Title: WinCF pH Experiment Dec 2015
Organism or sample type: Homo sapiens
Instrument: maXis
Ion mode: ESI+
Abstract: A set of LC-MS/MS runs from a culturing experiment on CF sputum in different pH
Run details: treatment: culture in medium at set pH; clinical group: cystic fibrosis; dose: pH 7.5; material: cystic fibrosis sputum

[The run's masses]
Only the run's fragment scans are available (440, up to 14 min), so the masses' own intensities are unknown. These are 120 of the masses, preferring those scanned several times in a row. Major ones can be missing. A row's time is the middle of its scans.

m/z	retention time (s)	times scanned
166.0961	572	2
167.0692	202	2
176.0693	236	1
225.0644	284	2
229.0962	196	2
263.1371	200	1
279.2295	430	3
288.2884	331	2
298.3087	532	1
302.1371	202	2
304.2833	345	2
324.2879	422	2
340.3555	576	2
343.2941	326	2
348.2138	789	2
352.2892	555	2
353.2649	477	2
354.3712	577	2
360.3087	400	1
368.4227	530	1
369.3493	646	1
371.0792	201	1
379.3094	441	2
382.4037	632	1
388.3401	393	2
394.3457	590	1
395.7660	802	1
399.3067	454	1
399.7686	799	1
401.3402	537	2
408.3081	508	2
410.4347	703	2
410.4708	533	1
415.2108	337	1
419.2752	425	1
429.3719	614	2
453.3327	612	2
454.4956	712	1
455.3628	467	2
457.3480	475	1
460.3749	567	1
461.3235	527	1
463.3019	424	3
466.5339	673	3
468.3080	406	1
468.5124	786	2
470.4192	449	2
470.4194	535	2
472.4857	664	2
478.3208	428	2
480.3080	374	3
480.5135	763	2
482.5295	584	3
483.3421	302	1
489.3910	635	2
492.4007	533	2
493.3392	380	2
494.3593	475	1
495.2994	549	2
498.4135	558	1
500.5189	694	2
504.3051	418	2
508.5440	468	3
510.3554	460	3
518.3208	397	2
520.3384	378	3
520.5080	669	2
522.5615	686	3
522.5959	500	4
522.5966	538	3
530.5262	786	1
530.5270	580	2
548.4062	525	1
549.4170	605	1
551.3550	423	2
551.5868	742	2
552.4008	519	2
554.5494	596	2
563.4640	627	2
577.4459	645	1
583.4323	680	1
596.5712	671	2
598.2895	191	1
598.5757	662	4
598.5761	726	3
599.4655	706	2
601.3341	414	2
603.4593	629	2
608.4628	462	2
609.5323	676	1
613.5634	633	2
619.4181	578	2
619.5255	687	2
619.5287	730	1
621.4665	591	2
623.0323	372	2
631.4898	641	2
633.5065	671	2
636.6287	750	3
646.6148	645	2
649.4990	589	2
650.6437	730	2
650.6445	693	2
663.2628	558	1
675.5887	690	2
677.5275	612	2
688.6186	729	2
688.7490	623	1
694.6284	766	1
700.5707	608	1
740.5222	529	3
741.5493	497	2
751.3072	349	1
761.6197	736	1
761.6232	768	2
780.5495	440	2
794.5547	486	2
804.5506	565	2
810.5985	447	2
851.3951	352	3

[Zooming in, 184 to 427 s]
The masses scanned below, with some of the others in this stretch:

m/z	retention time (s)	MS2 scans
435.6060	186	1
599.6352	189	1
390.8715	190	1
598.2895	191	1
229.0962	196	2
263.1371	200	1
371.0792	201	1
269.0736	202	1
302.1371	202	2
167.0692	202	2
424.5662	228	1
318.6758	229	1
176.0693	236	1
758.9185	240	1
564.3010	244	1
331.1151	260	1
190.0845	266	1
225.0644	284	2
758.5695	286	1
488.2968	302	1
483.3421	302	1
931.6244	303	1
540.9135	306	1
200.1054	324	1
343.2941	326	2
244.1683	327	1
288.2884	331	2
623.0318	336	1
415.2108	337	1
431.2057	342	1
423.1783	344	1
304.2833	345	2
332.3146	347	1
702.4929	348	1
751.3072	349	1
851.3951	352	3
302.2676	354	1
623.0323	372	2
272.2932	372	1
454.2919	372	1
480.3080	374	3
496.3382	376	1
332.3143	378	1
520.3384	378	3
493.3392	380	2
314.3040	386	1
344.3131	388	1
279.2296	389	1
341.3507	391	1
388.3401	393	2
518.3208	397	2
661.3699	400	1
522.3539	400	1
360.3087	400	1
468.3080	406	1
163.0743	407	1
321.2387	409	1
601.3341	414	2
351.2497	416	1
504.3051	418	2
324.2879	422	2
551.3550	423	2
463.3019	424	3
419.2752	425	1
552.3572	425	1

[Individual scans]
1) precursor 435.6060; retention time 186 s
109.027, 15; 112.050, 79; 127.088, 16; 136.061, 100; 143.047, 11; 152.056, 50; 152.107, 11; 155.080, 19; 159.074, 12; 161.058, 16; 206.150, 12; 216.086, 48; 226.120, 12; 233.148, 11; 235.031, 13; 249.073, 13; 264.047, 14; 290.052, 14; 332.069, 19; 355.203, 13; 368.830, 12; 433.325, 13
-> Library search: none. No confident formula. Fragments with one fitting formula: 152.107 C9H14NO+.

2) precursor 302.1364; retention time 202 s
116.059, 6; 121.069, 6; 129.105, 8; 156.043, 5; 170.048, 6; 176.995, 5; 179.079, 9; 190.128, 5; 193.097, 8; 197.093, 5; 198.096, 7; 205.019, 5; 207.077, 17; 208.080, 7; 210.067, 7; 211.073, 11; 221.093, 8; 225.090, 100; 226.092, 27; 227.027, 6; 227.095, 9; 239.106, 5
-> The ion is C17H20NO4+.
Assigned peaks: 239.106 = C16H15O2+; 225.090 = C15H13O2+; 211.073 = C14H11O2+; 156.043 = C10H6NO+

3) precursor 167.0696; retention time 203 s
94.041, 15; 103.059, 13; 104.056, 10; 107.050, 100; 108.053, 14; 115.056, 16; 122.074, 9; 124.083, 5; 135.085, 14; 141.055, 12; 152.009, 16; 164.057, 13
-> Ion C9H11O3+, likely [M+H]+ of C9H10O3; structure open.
Candidates for C9H10O3 [M+H]+, with the chance of each: 3-(4-hydroxyphenyl)propionic acid, O=C(O)CCc1ccc(O)cc1 (39%); 2-(1-methyl-4-oxocyclohexa-2,5-dien-1-yl)oxyacetaldehyde, CC1(OCC=O)C=CC(=O)C=C1 (4%); other (57%)
Assigned peaks: 141.055 = C7H9O3+; 107.050 = C7H7O+; 94.041 = C6H6O+•

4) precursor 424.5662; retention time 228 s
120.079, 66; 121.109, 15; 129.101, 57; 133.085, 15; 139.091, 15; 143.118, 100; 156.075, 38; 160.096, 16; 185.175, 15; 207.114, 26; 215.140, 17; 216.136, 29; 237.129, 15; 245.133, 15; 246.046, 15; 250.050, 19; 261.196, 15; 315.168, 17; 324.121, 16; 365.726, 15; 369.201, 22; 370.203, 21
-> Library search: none. No confident formula. Fragments with one fitting formula: 143.118 C7H15N2O+.

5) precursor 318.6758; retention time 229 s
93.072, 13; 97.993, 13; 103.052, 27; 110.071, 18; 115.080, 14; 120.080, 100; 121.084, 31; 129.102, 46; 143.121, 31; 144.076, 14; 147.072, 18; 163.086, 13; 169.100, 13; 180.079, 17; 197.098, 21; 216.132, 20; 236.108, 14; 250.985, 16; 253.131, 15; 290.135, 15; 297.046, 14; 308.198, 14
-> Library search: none. No confident formula.

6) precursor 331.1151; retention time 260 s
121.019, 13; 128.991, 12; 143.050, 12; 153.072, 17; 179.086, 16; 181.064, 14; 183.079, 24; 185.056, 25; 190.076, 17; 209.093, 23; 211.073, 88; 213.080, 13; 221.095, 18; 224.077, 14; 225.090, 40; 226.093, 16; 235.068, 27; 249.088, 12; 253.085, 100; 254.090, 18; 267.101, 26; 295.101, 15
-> Ion formula probably C18H19O6+.
Candidates for C18H18O6 [M+H]+, with the chance of each: 1beta-hydroxy-2alpha-hydro-asterogynin A, COC1C(=O)CC2(O)C(=O)c3c(ccc4c3CCC4=O)C2(C)C1O (10%); Deoxyfrenolicin, CCCC1OC(CC(=O)O)CC2=C1C(=O)c1c(O)cccc1C2=O (7%); other (83%)
Assigned peaks: 267.101 = C17H15O3+; 253.085 = C16H13O3+; 225.090 = C15H13O2+; 221.095 = C16H13O+; 211.073 = C14H11O2+; 190.076 = C15H10+•; 183.079 = C13H11O+; 181.064 = C13H9O+; 143.050 = C10H7O+

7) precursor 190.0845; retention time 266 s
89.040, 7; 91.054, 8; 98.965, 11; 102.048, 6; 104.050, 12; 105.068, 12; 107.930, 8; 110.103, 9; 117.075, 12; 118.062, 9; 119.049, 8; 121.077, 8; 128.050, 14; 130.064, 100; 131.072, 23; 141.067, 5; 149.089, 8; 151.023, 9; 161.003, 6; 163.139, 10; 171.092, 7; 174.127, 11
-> Ion C11H12NO2+, likely [M+H]+ of C11H11NO2; structure open.
Assigned peaks: 131.072 = C9H9N+•; 130.064 = C9H8N+; 119.049 = C8H7O+; 105.068 = C8H9+; 104.050 = C7H6N+; 91.054 = C7H7+

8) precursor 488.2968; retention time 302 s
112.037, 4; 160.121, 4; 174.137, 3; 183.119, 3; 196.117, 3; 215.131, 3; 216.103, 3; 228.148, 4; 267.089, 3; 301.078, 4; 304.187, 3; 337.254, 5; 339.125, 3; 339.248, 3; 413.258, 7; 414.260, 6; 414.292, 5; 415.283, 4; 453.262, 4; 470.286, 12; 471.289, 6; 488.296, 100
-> Tentatively glycocholic acid, CC(CCC(=O)NCC(=O)O)C1CCC2C3C(O)CC4CC(O)CCC4(C)C3CC(O)C12C or a related isomer (C26H43NO6, [M+Na]+). Class: Steroids and steroid derivatives.
Assigned peaks: 488.296 = C26H43NNaO6+ (precursor); 470.286 = C26H41NNaO5+; 339.248 = C18H36NaO4+; 337.254 = C24H33O+; 228.148 = C14H21NaO+•; 215.131 = C14H17NO+•; 196.117 = C7H18NO5+; 112.037 = C3H7NNaO2+

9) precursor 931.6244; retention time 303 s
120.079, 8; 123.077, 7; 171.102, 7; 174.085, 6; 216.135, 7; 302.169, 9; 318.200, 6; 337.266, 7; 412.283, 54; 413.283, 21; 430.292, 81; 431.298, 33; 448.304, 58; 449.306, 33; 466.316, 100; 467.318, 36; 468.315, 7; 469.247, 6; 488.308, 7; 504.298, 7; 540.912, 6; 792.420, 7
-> Appears at about the same time as scan 8, and together they fit one molecule, C26H43NO6, as [M+Na]+ there and [2M+H]+ here. That would make the ion C52H87N2O12+.
Assigned peaks: 504.298 = C21H46NO12+; 469.247 = C30H33N2O3+; 468.315 = C22H46NO9+; 466.316 = C26H44NO6+; 448.304 = C26H42NO5+; 430.292 = C26H40NO4+; 412.283 = C26H38NO3+; 171.102 = C9H15O3+

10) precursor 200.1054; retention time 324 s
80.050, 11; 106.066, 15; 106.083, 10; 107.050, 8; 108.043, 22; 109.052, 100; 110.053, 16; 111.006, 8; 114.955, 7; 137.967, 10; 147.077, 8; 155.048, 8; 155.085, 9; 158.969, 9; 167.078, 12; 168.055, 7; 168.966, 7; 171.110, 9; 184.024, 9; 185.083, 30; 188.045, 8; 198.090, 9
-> Ion C13H14NO+, likely [M+H]+ of C13H13NO; structure open.
Assigned peaks: 185.083 = C12H11NO+•; 155.085 = C12H11+; 155.048 = C11H7O+; 109.052 = C6H7NO+•; 108.043 = C6H6NO+; 80.050 = C5H6N+

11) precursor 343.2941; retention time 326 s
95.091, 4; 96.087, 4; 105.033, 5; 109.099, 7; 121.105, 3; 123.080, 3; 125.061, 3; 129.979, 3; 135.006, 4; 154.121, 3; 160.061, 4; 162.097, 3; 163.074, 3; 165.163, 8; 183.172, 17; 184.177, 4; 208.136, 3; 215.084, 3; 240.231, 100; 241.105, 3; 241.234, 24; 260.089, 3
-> The ion is C19H39N2O3+. Class: Carboxylic acids and derivatives.
Assigned peaks: 240.231 = C15H30NO+; 165.163 = C12H21+; 105.033 = C7H5O+

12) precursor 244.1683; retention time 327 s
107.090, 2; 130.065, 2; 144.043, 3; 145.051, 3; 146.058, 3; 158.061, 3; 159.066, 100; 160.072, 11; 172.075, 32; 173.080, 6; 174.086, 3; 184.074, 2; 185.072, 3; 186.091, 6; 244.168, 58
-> [M+H]+ of C16H21NO: HHQ, CCCCCCCc1cc(=O)c2ccccc2[nH]1. Class: Quinolines and derivatives.
Candidates for C16H21NO [M+H]+, with the chance of each: HHQ, CCCCCCCc1cc(=O)c2ccccc2[nH]1 (96%); other (4%)
Assigned peaks: 244.168 = C16H22NO+ (precursor); 186.091 = C12H12NO+ from *CCCc1cc(=O)c2ccccc2[nH]1; 172.075 = C11H10NO+ from *CCc1cc(=O)c2ccccc2[nH]1; 159.066 = C10H9NO+•

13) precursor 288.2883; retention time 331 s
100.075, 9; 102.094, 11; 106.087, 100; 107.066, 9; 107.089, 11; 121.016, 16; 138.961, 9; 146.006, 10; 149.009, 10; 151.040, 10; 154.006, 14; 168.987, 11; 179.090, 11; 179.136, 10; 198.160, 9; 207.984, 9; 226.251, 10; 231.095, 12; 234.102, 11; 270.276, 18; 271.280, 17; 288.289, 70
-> The ion is C17H38NO2+.
Assigned peaks: 288.289 = C17H38NO2+ (precursor); 270.276 = C17H36NO+; 226.251 = C15H32N+; 106.087 = C4H12NO2+; 100.075 = C5H10NO+

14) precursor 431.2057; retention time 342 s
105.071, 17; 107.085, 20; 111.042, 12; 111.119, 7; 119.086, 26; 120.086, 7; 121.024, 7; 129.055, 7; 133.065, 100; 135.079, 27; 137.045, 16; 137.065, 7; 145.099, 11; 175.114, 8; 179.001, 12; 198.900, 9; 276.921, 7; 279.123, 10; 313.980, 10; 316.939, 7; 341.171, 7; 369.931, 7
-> Ion C24H31O7+, likely [M+H]+ of C24H30O7; structure open. This scan alone may not settle the call.
Assigned peaks: 341.171 = C21H25O4+; 279.123 = C15H19O5+; 137.045 = C4H9O5+; 135.079 = C9H11O+; 133.065 = C9H9O+; 107.085 = C8H11+

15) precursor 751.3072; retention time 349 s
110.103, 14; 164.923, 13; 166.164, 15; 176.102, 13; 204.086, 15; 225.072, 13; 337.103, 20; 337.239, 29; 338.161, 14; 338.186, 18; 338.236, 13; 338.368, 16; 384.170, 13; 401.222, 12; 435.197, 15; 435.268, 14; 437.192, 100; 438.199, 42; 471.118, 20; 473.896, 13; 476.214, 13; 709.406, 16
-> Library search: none. No confident formula.

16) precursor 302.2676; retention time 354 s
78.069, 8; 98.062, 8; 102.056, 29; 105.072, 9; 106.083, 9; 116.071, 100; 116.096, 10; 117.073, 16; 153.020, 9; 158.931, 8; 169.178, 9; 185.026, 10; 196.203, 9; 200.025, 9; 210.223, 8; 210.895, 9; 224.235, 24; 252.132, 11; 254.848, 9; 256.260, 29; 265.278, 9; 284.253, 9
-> Ion formula probably C17H36NO3+.
Assigned peaks: 224.235 = C15H30N+; 116.071 = C5H10NO2+

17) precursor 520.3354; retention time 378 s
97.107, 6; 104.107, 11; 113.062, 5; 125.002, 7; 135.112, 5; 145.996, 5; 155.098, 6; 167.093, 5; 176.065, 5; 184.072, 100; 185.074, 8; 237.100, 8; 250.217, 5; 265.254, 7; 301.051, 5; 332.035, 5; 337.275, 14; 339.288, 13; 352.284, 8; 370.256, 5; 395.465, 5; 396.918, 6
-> Fragments are those of a lysophosphatidylcholine. Mass fits LPC 18:2, C26H50NO7P, as [M+H]+.
Assigned peaks: 352.284 = C21H38NO3+; 339.288 = C21H39O3+; 250.217 = C16H28NO+; 184.072 = C5H15NO4P+; 104.107 = C5H14NO+

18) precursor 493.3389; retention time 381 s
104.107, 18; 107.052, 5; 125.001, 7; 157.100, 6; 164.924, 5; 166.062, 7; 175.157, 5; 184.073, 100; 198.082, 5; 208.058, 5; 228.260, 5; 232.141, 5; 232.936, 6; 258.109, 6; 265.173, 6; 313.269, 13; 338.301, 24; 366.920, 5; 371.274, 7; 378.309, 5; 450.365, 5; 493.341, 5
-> Tentatively the lipid SM 19:1;O2 (C24H49N2O6P, [M+H]+).
Assigned peaks: 493.341 = C24H50N2O6P+ (precursor); 378.309 = C20H45NO3P+; 258.109 = C8H21NO6P+; 184.073 = C5H15NO4P+; 166.062 = C5H13NO3P+; 157.100 = C12H13+; 104.107 = C5H14NO+

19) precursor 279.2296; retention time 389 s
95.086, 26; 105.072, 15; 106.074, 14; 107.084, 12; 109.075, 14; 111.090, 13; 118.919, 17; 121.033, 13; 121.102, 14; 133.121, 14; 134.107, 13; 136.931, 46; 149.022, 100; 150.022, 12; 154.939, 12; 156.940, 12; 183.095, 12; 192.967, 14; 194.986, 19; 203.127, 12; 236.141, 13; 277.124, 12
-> Ion formula probably C18H31O2+. Much of the strong signal is not assigned to this ion.

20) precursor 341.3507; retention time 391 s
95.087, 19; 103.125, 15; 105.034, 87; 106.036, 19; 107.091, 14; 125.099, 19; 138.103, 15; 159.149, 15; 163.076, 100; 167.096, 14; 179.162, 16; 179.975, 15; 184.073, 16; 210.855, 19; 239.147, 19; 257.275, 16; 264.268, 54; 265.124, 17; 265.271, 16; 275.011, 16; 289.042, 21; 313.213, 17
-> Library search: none. No confident formula. Fragments with one fitting formula: 159.149 C8H19N2O+.

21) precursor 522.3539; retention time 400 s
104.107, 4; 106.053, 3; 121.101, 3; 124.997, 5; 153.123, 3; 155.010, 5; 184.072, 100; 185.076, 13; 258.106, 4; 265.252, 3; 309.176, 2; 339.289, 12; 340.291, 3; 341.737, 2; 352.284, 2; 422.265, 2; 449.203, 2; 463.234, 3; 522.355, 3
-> lysophosphatidylcholine; LPC 18:1; C26H52NO7P; [M+H]+.
Assigned peaks: 522.355 = C26H53NO7P+ (precursor); 339.289 = C21H39O3+; 184.072 = C5H15NO4P+; 155.010 = C3H8O5P+

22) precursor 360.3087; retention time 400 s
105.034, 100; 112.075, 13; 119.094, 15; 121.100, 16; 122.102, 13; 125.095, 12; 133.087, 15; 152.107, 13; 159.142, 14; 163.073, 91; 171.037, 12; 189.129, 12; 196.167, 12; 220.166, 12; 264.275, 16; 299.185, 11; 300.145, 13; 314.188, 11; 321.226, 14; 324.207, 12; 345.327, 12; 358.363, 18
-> Ion formula probably C20H42NO4+. Another ion of the same compound would help confirm this. Much of the strong signal is not assigned to this ion.

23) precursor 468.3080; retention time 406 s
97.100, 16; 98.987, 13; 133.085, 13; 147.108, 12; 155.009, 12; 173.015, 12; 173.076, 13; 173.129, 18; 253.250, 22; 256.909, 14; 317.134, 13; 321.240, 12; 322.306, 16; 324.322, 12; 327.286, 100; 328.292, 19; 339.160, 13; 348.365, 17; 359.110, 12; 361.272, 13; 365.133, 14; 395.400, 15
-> LPE 17:0, C22H46NO7P, [M+H]+; lysophosphatidylethanolamine by its class-specific fragments. The spectrum gives chain length, not branching or attachment site.
Assigned peaks: 327.286 = C20H39O3+; 321.240 = C20H33O3+; 155.009 = C3H8O5P+; 133.085 = C6H13O3+; 97.100 = C7H13+

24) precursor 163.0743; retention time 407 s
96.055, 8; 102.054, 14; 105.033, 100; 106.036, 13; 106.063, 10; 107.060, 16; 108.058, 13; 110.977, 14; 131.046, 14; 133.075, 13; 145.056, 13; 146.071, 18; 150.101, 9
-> Ion C10H11O2+, likely [M+H]+ of C10H10O2; structure open. Much of the strong signal is not assigned to this ion.

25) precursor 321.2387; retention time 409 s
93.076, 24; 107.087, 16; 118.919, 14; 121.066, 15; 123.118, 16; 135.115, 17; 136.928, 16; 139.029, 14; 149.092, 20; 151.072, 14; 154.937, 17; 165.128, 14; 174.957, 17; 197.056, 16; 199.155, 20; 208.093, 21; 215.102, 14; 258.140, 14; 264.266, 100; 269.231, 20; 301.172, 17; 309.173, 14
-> Ion formula probably C18H34NaO3+. Another ion of the same compound would help confirm this. Much of the strong signal is not assigned to this ion.

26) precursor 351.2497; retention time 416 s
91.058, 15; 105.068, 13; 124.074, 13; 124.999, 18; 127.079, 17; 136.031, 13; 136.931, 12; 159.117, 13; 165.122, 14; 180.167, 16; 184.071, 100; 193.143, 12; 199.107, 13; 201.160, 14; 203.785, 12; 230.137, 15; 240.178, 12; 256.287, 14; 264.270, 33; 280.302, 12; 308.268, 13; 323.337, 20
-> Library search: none. No confident formula. Fragments with one fitting formula: 165.122 C6H17N2O3+.

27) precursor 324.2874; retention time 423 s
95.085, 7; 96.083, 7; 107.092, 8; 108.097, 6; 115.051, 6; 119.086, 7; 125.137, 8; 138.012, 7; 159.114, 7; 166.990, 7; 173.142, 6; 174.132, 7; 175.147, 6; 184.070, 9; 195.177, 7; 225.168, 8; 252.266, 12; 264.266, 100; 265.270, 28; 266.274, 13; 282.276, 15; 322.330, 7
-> The ion is C20H38NO2+.
Assigned peaks: 264.266 = C18H34N+; 252.266 = C17H34N+; 175.147 = C13H19+; 119.086 = C9H11+; 95.085 = C7H11+

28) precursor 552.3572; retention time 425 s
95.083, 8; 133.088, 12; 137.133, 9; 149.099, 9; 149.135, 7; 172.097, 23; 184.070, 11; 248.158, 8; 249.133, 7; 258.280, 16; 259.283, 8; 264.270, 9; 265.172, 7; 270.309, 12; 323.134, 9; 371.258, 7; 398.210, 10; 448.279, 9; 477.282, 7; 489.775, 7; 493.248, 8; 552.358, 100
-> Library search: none. No confident formula. Fragments with one fitting formula: 137.133 C10H17+.

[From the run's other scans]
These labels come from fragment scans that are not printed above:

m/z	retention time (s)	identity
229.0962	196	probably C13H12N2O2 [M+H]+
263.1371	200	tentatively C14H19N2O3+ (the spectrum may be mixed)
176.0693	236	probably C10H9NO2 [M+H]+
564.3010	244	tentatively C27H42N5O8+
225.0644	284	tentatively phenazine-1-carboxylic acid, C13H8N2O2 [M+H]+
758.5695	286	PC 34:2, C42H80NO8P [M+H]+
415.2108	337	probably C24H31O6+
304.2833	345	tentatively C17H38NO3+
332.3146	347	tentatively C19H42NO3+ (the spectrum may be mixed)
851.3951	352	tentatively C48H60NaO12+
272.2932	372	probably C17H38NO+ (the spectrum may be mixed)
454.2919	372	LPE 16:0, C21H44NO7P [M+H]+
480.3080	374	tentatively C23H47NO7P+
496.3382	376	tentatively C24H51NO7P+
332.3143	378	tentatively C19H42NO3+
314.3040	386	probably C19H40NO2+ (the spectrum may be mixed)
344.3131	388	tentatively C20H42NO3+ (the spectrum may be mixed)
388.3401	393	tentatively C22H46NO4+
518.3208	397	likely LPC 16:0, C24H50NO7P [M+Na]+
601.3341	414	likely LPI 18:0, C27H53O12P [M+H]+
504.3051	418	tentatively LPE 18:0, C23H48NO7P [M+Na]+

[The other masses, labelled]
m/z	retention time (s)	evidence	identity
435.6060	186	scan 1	no label
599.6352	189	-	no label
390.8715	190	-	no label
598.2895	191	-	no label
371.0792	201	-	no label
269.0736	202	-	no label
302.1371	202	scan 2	C17H20NO4+
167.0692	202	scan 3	probably C9H10O3 [M+H]+
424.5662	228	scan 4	no label
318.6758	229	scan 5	no label
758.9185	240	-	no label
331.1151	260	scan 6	tentatively C18H19O6+
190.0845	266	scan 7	probably C11H11NO2 [M+H]+
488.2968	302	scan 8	tentatively glycocholic acid or an isomer, C26H43NO6 [M+Na]+
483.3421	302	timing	probably [M+NH4]+ of the molecule that gives 488.2968 (tentatively glycocholic acid or an isomer)
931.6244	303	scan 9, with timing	probably [2M+H]+ of the molecule that gives 488.2968 (tentatively glycocholic acid or an isomer)
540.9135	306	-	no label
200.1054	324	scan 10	probably C13H13NO [M+H]+
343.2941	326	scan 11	C19H39N2O3+
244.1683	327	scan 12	HHQ, C16H21NO [M+H]+
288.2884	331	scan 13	C17H38NO2+
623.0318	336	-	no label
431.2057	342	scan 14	probably C24H30O7 [M+H]+
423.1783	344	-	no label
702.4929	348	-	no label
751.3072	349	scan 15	no label
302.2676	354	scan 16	tentatively C17H36NO3+
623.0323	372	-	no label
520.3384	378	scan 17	LPC 18:2, C26H50NO7P [M+H]+
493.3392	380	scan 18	tentatively SM 19:1;O2, C24H49N2O6P [M+H]+
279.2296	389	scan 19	tentatively C18H31O2+ (the spectrum may be mixed)
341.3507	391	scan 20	no label
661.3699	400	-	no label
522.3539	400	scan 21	LPC 18:1, C26H52NO7P [M+H]+
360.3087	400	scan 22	tentatively C20H42NO4+ (the spectrum may be mixed)
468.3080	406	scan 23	LPE 17:0, C22H46NO7P [M+H]+
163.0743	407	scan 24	probably C10H10O2 [M+H]+ (the spectrum may be mixed)
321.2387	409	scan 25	tentatively C18H34NaO3+ (the spectrum may be mixed)
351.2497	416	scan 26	no label
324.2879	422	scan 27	C20H38NO2+
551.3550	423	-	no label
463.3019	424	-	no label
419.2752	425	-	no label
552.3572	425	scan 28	no label

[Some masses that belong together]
- At 302 s, 3 masses probably come from one molecule, tentatively glycocholic acid or an isomer (C26H43NO6): 488.2968 [M+Na]+, 483.3421 [M+NH4]+ and 931.6244 [2M+H]+.